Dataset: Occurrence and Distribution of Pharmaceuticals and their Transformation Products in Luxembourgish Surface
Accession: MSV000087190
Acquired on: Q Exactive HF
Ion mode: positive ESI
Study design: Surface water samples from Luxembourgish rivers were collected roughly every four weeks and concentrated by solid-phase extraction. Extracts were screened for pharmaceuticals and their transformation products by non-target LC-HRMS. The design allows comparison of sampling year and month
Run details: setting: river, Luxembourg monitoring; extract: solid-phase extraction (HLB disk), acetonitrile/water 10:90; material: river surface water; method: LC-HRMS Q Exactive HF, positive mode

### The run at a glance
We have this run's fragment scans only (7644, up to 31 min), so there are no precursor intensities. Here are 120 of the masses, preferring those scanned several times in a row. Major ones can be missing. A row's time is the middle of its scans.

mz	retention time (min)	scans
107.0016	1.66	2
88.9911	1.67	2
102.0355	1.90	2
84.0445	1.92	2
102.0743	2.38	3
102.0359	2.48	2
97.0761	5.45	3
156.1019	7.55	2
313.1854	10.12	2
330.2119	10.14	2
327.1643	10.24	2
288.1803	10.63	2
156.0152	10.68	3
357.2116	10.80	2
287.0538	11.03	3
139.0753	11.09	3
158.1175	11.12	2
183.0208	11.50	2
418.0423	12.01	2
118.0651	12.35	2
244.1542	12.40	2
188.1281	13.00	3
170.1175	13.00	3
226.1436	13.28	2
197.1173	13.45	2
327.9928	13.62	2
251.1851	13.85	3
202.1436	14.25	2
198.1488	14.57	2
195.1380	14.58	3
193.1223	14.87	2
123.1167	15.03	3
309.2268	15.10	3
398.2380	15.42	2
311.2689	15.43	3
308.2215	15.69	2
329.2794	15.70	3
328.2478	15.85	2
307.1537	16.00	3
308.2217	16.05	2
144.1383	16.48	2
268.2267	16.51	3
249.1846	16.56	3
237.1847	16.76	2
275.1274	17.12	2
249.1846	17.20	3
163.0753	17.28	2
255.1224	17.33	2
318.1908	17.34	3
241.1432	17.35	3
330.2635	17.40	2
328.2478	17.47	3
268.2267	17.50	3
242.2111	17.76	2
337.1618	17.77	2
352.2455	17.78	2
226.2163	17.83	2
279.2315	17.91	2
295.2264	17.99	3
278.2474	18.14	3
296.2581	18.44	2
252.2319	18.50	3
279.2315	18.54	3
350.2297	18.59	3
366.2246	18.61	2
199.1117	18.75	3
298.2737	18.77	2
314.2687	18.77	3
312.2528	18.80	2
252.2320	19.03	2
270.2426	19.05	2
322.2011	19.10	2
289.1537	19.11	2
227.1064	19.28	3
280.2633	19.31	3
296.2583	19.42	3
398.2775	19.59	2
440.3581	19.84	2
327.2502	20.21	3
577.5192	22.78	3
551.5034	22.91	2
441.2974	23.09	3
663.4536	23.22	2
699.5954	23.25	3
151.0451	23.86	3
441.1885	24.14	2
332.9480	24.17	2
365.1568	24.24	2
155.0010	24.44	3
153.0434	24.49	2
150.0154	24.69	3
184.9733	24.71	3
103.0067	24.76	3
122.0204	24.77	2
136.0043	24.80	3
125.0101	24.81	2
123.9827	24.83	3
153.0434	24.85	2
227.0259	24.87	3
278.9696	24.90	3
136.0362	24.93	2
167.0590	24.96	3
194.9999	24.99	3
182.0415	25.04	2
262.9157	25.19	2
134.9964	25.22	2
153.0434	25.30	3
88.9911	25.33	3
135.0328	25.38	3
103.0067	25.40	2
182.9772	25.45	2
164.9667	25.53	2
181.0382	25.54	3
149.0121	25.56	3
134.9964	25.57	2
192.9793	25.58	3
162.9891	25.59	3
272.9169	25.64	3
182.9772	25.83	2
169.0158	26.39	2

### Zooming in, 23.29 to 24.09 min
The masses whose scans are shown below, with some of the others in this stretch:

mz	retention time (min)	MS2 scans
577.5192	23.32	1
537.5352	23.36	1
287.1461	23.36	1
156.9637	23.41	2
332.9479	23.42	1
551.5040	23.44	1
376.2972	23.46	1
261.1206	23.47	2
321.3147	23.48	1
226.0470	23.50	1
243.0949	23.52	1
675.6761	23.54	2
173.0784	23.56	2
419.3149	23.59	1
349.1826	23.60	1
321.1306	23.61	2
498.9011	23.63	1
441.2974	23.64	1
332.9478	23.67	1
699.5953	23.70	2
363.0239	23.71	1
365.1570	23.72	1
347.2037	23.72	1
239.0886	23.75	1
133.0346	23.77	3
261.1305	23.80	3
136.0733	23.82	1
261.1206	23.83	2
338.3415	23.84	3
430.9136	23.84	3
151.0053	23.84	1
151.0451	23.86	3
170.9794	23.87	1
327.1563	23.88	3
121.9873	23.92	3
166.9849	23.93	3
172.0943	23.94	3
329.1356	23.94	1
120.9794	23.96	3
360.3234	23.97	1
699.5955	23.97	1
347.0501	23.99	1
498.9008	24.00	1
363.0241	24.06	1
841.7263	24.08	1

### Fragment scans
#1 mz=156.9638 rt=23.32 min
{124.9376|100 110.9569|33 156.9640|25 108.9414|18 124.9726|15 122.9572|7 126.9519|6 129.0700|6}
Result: Likely inorganic or metal-containing ion. Estimated probability 0.80.

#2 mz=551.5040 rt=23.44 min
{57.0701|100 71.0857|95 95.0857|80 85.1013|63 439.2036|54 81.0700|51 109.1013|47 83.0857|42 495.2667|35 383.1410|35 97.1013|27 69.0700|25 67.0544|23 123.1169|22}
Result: Ion formula probably C35H67O4+.
Fragment ions: 123.1169 C9H15+ | 109.1013 C8H13+ | 97.1013 C7H13+ | 95.0857 C7H11+ | 85.1013 C6H13+ | 83.0857 C6H11+ | 81.0700 C6H9+ | 71.0857 C5H11+ | 69.0700 C5H9+ | 67.0544 C5H7+ | 57.0701 C4H9+

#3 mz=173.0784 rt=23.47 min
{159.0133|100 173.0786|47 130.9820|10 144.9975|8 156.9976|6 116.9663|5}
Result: Ion formula probably C6H14NaO4+. This ion alone may not settle the call. Some main peaks are unassigned, so the spectrum may be mixed.

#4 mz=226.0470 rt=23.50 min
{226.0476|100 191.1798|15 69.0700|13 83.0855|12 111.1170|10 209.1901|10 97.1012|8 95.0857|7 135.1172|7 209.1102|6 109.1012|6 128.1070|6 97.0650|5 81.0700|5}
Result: Low-mass fragments fit 69.0700 C5H9+.

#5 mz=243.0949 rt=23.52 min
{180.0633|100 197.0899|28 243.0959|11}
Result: Likely formula C8H13F3N2O3 ([M+H]+, ion C8H14F3N2O3+). Estimated probability 0.71. Likely class: Carboxylic acids and derivatives.
Fragment ions: 243.0959 C8H14F3N2O3+ (precursor) | 197.0899 C7H12F3N2O+ (CH2O2 lost) | 180.0633 C7H9F3NO+ (CH5NO2 lost)
Possible structures for C8H13F3N2O3 [M+H]+ (probability): N(6)-trifluoroacetyl-lysine, NC(CCCCNC(=O)C(F)(F)F)C(=O)O (31%) | not listed (69%)

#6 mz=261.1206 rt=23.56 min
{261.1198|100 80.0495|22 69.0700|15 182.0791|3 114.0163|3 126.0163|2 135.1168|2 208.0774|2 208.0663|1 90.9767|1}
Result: Likely formula C12H16F3N2O ([M]+, ion C12H16F3N2O+). Estimated probability 0.81.
Fragment ions: 261.1198 C12H16F3N2O+ (precursor) | 182.0791 C7H11F3NO+ (C5H5N lost) | 135.1168 C10H15+ | 126.0163 C3H3F3NO+ | 114.0163 C2H3F3NO+ | 80.0495 C5H6N+ | 69.0700 C5H9+
Possible structures for C12H16F3N2O [M]+ (probability): O=C(NCCCCC[n+]1ccccc1)C(F)(F)F (in silico) (21%) | not listed (79%)

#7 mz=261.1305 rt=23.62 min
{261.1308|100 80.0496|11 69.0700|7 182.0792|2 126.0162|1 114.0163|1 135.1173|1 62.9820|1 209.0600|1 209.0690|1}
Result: Low-mass fragments fit 80.0496 C5H6N+, 69.0700 C5H9+.

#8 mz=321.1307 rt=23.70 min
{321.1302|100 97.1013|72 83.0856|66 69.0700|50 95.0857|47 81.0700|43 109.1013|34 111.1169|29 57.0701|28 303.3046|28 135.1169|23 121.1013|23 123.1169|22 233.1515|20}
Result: Low-mass fragments fit 135.1169 C10H15+, 123.1169 C9H15+, 121.1013 C9H13+, 111.1169 C8H15+, 109.1013 C8H13+, 97.1013 C7H13+, 95.0857 C7H11+, 83.0856 C6H11+, 81.0700 C6H9+, 69.0700 C5H9+, 57.0701 C4H9+. Tentative formulas, best first: C21H21OS+ 0.21; C15H22NaO6+ 0.11.

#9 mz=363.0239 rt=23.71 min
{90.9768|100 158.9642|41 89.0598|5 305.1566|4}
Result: Likely inorganic or metal-containing ion. Estimated probability 0.80.

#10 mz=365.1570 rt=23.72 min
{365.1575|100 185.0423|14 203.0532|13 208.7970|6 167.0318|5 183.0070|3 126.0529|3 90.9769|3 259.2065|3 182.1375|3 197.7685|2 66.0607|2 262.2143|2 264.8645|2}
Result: Ion formula probably C17H26NaO7+.

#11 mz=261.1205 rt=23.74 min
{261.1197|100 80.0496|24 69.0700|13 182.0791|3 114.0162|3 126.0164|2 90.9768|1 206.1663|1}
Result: Likely formula C12H16F3N2O ([M]+, ion C12H16F3N2O+). Estimated probability 0.81.
Fragment ions: 261.1197 C12H16F3N2O+ (precursor) | 182.0791 C7H11F3NO+ (C5H5N lost) | 126.0164 C3H3F3NO+ | 114.0162 C2H3F3NO+ | 80.0496 C5H6N+ | 69.0700 C5H9+
Possible structures for C12H16F3N2O [M]+ (probability): O=C(NCCCCC[n+]1ccccc1)C(F)(F)F (in silico) (21%) | not listed (79%)

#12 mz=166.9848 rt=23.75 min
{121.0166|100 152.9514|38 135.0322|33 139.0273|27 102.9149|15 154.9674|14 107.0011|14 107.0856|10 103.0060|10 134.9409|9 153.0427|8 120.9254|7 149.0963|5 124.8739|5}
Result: Likely inorganic or metal-containing ion. A better scan would help confirm this. Estimated probability 0.78.

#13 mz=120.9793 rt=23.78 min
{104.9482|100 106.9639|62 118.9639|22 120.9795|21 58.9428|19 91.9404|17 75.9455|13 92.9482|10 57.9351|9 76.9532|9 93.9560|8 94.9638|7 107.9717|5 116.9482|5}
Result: Likely inorganic or metal-containing ion. Estimated probability 0.80.

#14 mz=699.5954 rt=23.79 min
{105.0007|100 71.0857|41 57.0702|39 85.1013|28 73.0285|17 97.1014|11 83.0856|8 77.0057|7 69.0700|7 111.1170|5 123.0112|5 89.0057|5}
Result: Ion formula probably C42H83O5S+. Estimated probability 0.72.
Fragment ions: 123.0112 C3H7O3S+ | 111.1170 C8H15+ | 105.0007 C3H5O2S+ | 97.1014 C7H13+ | 89.0057 C3H5OS+ | 85.1013 C6H13+ | 83.0856 C6H11+ | 77.0057 C2H5OS+ | 73.0285 C3H5O2+ | 71.0857 C5H11+ | 69.0700 C5H9+ | 57.0702 C4H9+

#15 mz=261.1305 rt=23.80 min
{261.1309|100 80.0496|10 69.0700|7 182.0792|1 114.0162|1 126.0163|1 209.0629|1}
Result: Low-mass fragments fit 80.0496 C5H6N+, 69.0700 C5H9+.

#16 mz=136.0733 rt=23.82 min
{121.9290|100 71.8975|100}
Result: Ion formula probably C6H11NNaO+. A better scan would help confirm this.

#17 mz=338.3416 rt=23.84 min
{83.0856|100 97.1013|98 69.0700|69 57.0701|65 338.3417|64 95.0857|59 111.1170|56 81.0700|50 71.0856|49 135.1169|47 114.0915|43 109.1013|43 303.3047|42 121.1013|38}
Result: Likely formula C22H43NO ([M+H]+, ion C22H44NO+). Estimated probability 0.96. Likely class: Fatty Acyls.
Fragment ions: 338.3417 C22H44NO+ (precursor) | 303.3047 C22H39+ (H2O + NH3 lost) | 135.1169 C10H15+ | 121.1013 C9H13+ | 114.0915 C6H12NO+ | 111.1170 C8H15+ | 109.1013 C8H13+ | 97.1013 C7H13+ | 95.0857 C7H11+ | 83.0856 C6H11+ | 81.0700 C6H9+ | 71.0856 C5H11+ | 69.0700 C5H9+ | 57.0701 C4H9+

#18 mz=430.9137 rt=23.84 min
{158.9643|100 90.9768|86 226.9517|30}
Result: Likely salt cluster ion. Estimated probability 0.84.

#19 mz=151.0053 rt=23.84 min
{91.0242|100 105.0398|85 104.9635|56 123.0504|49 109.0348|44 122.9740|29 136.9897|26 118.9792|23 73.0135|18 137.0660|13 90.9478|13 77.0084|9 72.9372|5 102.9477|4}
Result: Losses from the precursor: C2H4 to 122.9740, CH4O to 118.9792, C2H6O to 104.9635.

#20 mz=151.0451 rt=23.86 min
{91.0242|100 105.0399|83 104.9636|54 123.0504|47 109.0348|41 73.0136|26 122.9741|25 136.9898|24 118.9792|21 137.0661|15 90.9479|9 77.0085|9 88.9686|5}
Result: Losses from the precursor: CO to 123.0504, C2H2O to 109.0348, CH2O2 to 105.0399, C2H4O2 to 91.0242.

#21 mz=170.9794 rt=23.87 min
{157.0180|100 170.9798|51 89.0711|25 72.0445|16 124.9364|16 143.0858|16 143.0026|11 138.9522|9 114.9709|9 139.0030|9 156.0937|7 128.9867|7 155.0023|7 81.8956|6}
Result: Losses from the precursor: C2H6O to 124.9364.

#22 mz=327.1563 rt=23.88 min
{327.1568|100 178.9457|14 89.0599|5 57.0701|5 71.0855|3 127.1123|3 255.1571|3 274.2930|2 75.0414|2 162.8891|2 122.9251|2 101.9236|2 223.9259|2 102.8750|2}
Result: Ion formula probably C18H24NaO4+. A better scan would help confirm this.

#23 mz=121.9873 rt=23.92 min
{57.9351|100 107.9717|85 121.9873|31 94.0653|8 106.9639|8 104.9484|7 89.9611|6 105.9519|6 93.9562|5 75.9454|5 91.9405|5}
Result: Likely inorganic or metal-containing ion. Estimated probability 0.80.

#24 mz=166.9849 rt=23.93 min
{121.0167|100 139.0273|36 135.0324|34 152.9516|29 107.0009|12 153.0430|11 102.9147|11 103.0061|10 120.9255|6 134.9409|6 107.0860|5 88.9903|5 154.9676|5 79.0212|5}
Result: Likely inorganic or metal-containing ion. A better scan would help confirm this. Estimated probability 0.77.

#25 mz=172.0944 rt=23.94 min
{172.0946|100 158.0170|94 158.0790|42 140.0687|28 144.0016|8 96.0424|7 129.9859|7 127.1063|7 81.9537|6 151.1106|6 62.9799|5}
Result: Probably not a sample metabolite as such: magnesium adduct ion, MgC7H16O3+. Estimated probability 0.76.

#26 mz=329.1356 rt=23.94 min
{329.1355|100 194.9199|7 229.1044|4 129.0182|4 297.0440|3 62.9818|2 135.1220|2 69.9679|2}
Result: Ion formula probably C17H22NaO5+. A better scan would help confirm this.

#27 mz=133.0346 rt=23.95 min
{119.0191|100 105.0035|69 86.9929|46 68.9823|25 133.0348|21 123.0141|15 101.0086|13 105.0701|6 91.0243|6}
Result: Probably not a sample metabolite as such: magnesium adduct ion, MgC3H9O4+. Estimated probability 0.97.

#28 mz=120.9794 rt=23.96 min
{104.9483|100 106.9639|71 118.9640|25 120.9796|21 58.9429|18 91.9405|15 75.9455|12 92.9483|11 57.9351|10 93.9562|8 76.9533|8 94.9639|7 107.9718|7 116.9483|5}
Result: Likely inorganic or metal-containing ion. Estimated probability 0.80.

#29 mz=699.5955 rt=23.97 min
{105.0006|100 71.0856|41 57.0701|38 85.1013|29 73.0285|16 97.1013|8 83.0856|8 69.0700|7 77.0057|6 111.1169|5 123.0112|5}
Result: Ion formula probably C42H83O5S+. Estimated probability 0.72.
Fragment ions: 123.0112 C3H7O3S+ | 111.1169 C8H15+ | 105.0006 C3H5O2S+ | 97.1013 C7H13+ | 85.1013 C6H13+ | 83.0856 C6H11+ | 77.0057 C2H5OS+ | 73.0285 C3H5O2+ | 71.0856 C5H11+ | 69.0700 C5H9+ | 57.0701 C4H9+

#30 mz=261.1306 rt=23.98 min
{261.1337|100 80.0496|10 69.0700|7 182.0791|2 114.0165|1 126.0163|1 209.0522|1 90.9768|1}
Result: Low-mass fragments fit 80.0496 C5H6N+, 69.0700 C5H9+.

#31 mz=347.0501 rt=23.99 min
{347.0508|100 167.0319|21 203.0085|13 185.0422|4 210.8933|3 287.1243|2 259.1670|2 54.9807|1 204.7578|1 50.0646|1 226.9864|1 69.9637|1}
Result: Tentative formulas, best first: C11H17NaO9P+ 0.13.

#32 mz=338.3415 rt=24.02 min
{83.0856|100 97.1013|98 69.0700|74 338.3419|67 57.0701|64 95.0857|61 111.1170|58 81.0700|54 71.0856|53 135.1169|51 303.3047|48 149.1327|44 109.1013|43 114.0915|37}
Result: Likely formula C22H43NO ([M+H]+, ion C22H44NO+). Estimated probability 0.95. Likely class: Fatty Acyls.
Fragment ions: 338.3419 C22H44NO+ (precursor) | 303.3047 C22H39+ (H2O + NH3 lost) | 149.1327 C11H17+ | 135.1169 C10H15+ | 114.0915 C6H12NO+ | 111.1170 C8H15+ | 109.1013 C8H13+ | 97.1013 C7H13+ | 95.0857 C7H11+ | 83.0856 C6H11+ | 81.0700 C6H9+ | 71.0856 C5H11+ | 69.0700 C5H9+ | 57.0701 C4H9+

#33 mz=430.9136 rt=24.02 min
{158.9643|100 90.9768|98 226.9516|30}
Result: Likely salt cluster ion. Estimated probability 0.84.

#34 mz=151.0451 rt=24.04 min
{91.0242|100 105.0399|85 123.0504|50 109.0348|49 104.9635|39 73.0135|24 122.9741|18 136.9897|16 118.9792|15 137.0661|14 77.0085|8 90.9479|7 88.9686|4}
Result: Losses from the precursor: CO to 123.0504, C2H2O to 109.0348, CH2O2 to 105.0399, C2H4O2 to 91.0242.

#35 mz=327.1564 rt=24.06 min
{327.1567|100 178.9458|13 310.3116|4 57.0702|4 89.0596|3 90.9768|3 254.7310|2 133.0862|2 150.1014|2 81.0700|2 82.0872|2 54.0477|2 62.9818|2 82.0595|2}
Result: Ion formula probably C18H24NaO4+. A better scan would help confirm this.

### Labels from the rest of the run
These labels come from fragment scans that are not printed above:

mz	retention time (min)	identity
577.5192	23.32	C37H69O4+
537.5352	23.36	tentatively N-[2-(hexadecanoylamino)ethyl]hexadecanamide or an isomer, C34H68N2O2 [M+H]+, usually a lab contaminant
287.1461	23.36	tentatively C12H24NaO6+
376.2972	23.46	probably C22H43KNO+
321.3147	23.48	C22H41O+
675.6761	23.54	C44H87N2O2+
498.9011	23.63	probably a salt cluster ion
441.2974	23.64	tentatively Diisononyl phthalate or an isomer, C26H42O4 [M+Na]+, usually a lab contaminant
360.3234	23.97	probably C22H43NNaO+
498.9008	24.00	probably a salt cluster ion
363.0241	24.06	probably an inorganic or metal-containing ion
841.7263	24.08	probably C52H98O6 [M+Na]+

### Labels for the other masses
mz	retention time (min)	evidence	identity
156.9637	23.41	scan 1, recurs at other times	probably an inorganic or metal-containing ion (perhaps background, or a peak's tail)
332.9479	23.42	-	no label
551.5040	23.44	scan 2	tentatively C35H67O4+
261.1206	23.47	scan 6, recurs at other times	probably C12H16F3N2O [M]+ (perhaps background, or a peak's tail)
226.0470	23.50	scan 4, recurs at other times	no label (perhaps background, or a peak's tail)
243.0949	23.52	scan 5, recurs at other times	probably C8H13F3N2O3 [M+H]+ (perhaps background, or a peak's tail)
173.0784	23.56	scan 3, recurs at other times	tentatively C6H14NaO4+ (the spectrum may be mixed) (perhaps background, or a peak's tail)
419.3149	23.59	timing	probably [M+H]+ of the molecule that gives 441.2974 (tentatively Diisononyl phthalate or an isomer), usually a lab contaminant
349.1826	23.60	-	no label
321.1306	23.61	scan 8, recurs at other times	no label (perhaps background, or a peak's tail)
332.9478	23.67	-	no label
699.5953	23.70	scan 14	tentatively C42H83O5S+
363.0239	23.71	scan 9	probably an inorganic or metal-containing ion
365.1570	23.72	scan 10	tentatively C17H26NaO7+
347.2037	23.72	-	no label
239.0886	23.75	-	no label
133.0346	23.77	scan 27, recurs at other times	probably a magnesium adduct ion (perhaps background, or a peak's tail)
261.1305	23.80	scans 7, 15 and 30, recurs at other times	no label (perhaps background, or a peak's tail)
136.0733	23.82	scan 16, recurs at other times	tentatively C6H11NNaO+ (perhaps background, or a peak's tail)
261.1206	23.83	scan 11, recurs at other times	probably C12H16F3N2O [M]+ (perhaps background, or a peak's tail)
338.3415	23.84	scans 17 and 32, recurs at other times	probably C22H43NO [M+H]+ (perhaps background, or a peak's tail)
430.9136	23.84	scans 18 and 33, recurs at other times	probably a salt cluster ion (perhaps background, or a peak's tail)
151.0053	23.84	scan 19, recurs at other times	no label (perhaps background, or a peak's tail)
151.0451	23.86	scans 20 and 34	no label
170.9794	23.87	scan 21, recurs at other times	no label (perhaps background, or a peak's tail)
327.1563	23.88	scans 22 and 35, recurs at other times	tentatively C18H24NaO4+ (perhaps background, or a peak's tail)
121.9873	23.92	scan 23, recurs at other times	probably an inorganic or metal-containing ion (perhaps background, or a peak's tail)
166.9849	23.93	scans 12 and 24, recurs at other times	probably an inorganic or metal-containing ion (perhaps background, or a peak's tail)
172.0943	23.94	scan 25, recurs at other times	probably a magnesium adduct ion (perhaps background, or a peak's tail)
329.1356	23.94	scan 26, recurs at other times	tentatively C17H22NaO5+ (perhaps background, or a peak's tail)
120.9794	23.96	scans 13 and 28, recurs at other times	probably an inorganic or metal-containing ion (perhaps background, or a peak's tail)
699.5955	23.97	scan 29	tentatively C42H83O5S+
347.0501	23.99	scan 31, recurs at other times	no label (perhaps background, or a peak's tail)

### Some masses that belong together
- At 23.64 min, 2 masses probably come from one molecule, tentatively Diisononyl phthalate or an isomer (C26H42O4), usually a lab contaminant: 441.2974 [M+Na]+ and 419.3149 [M+H]+.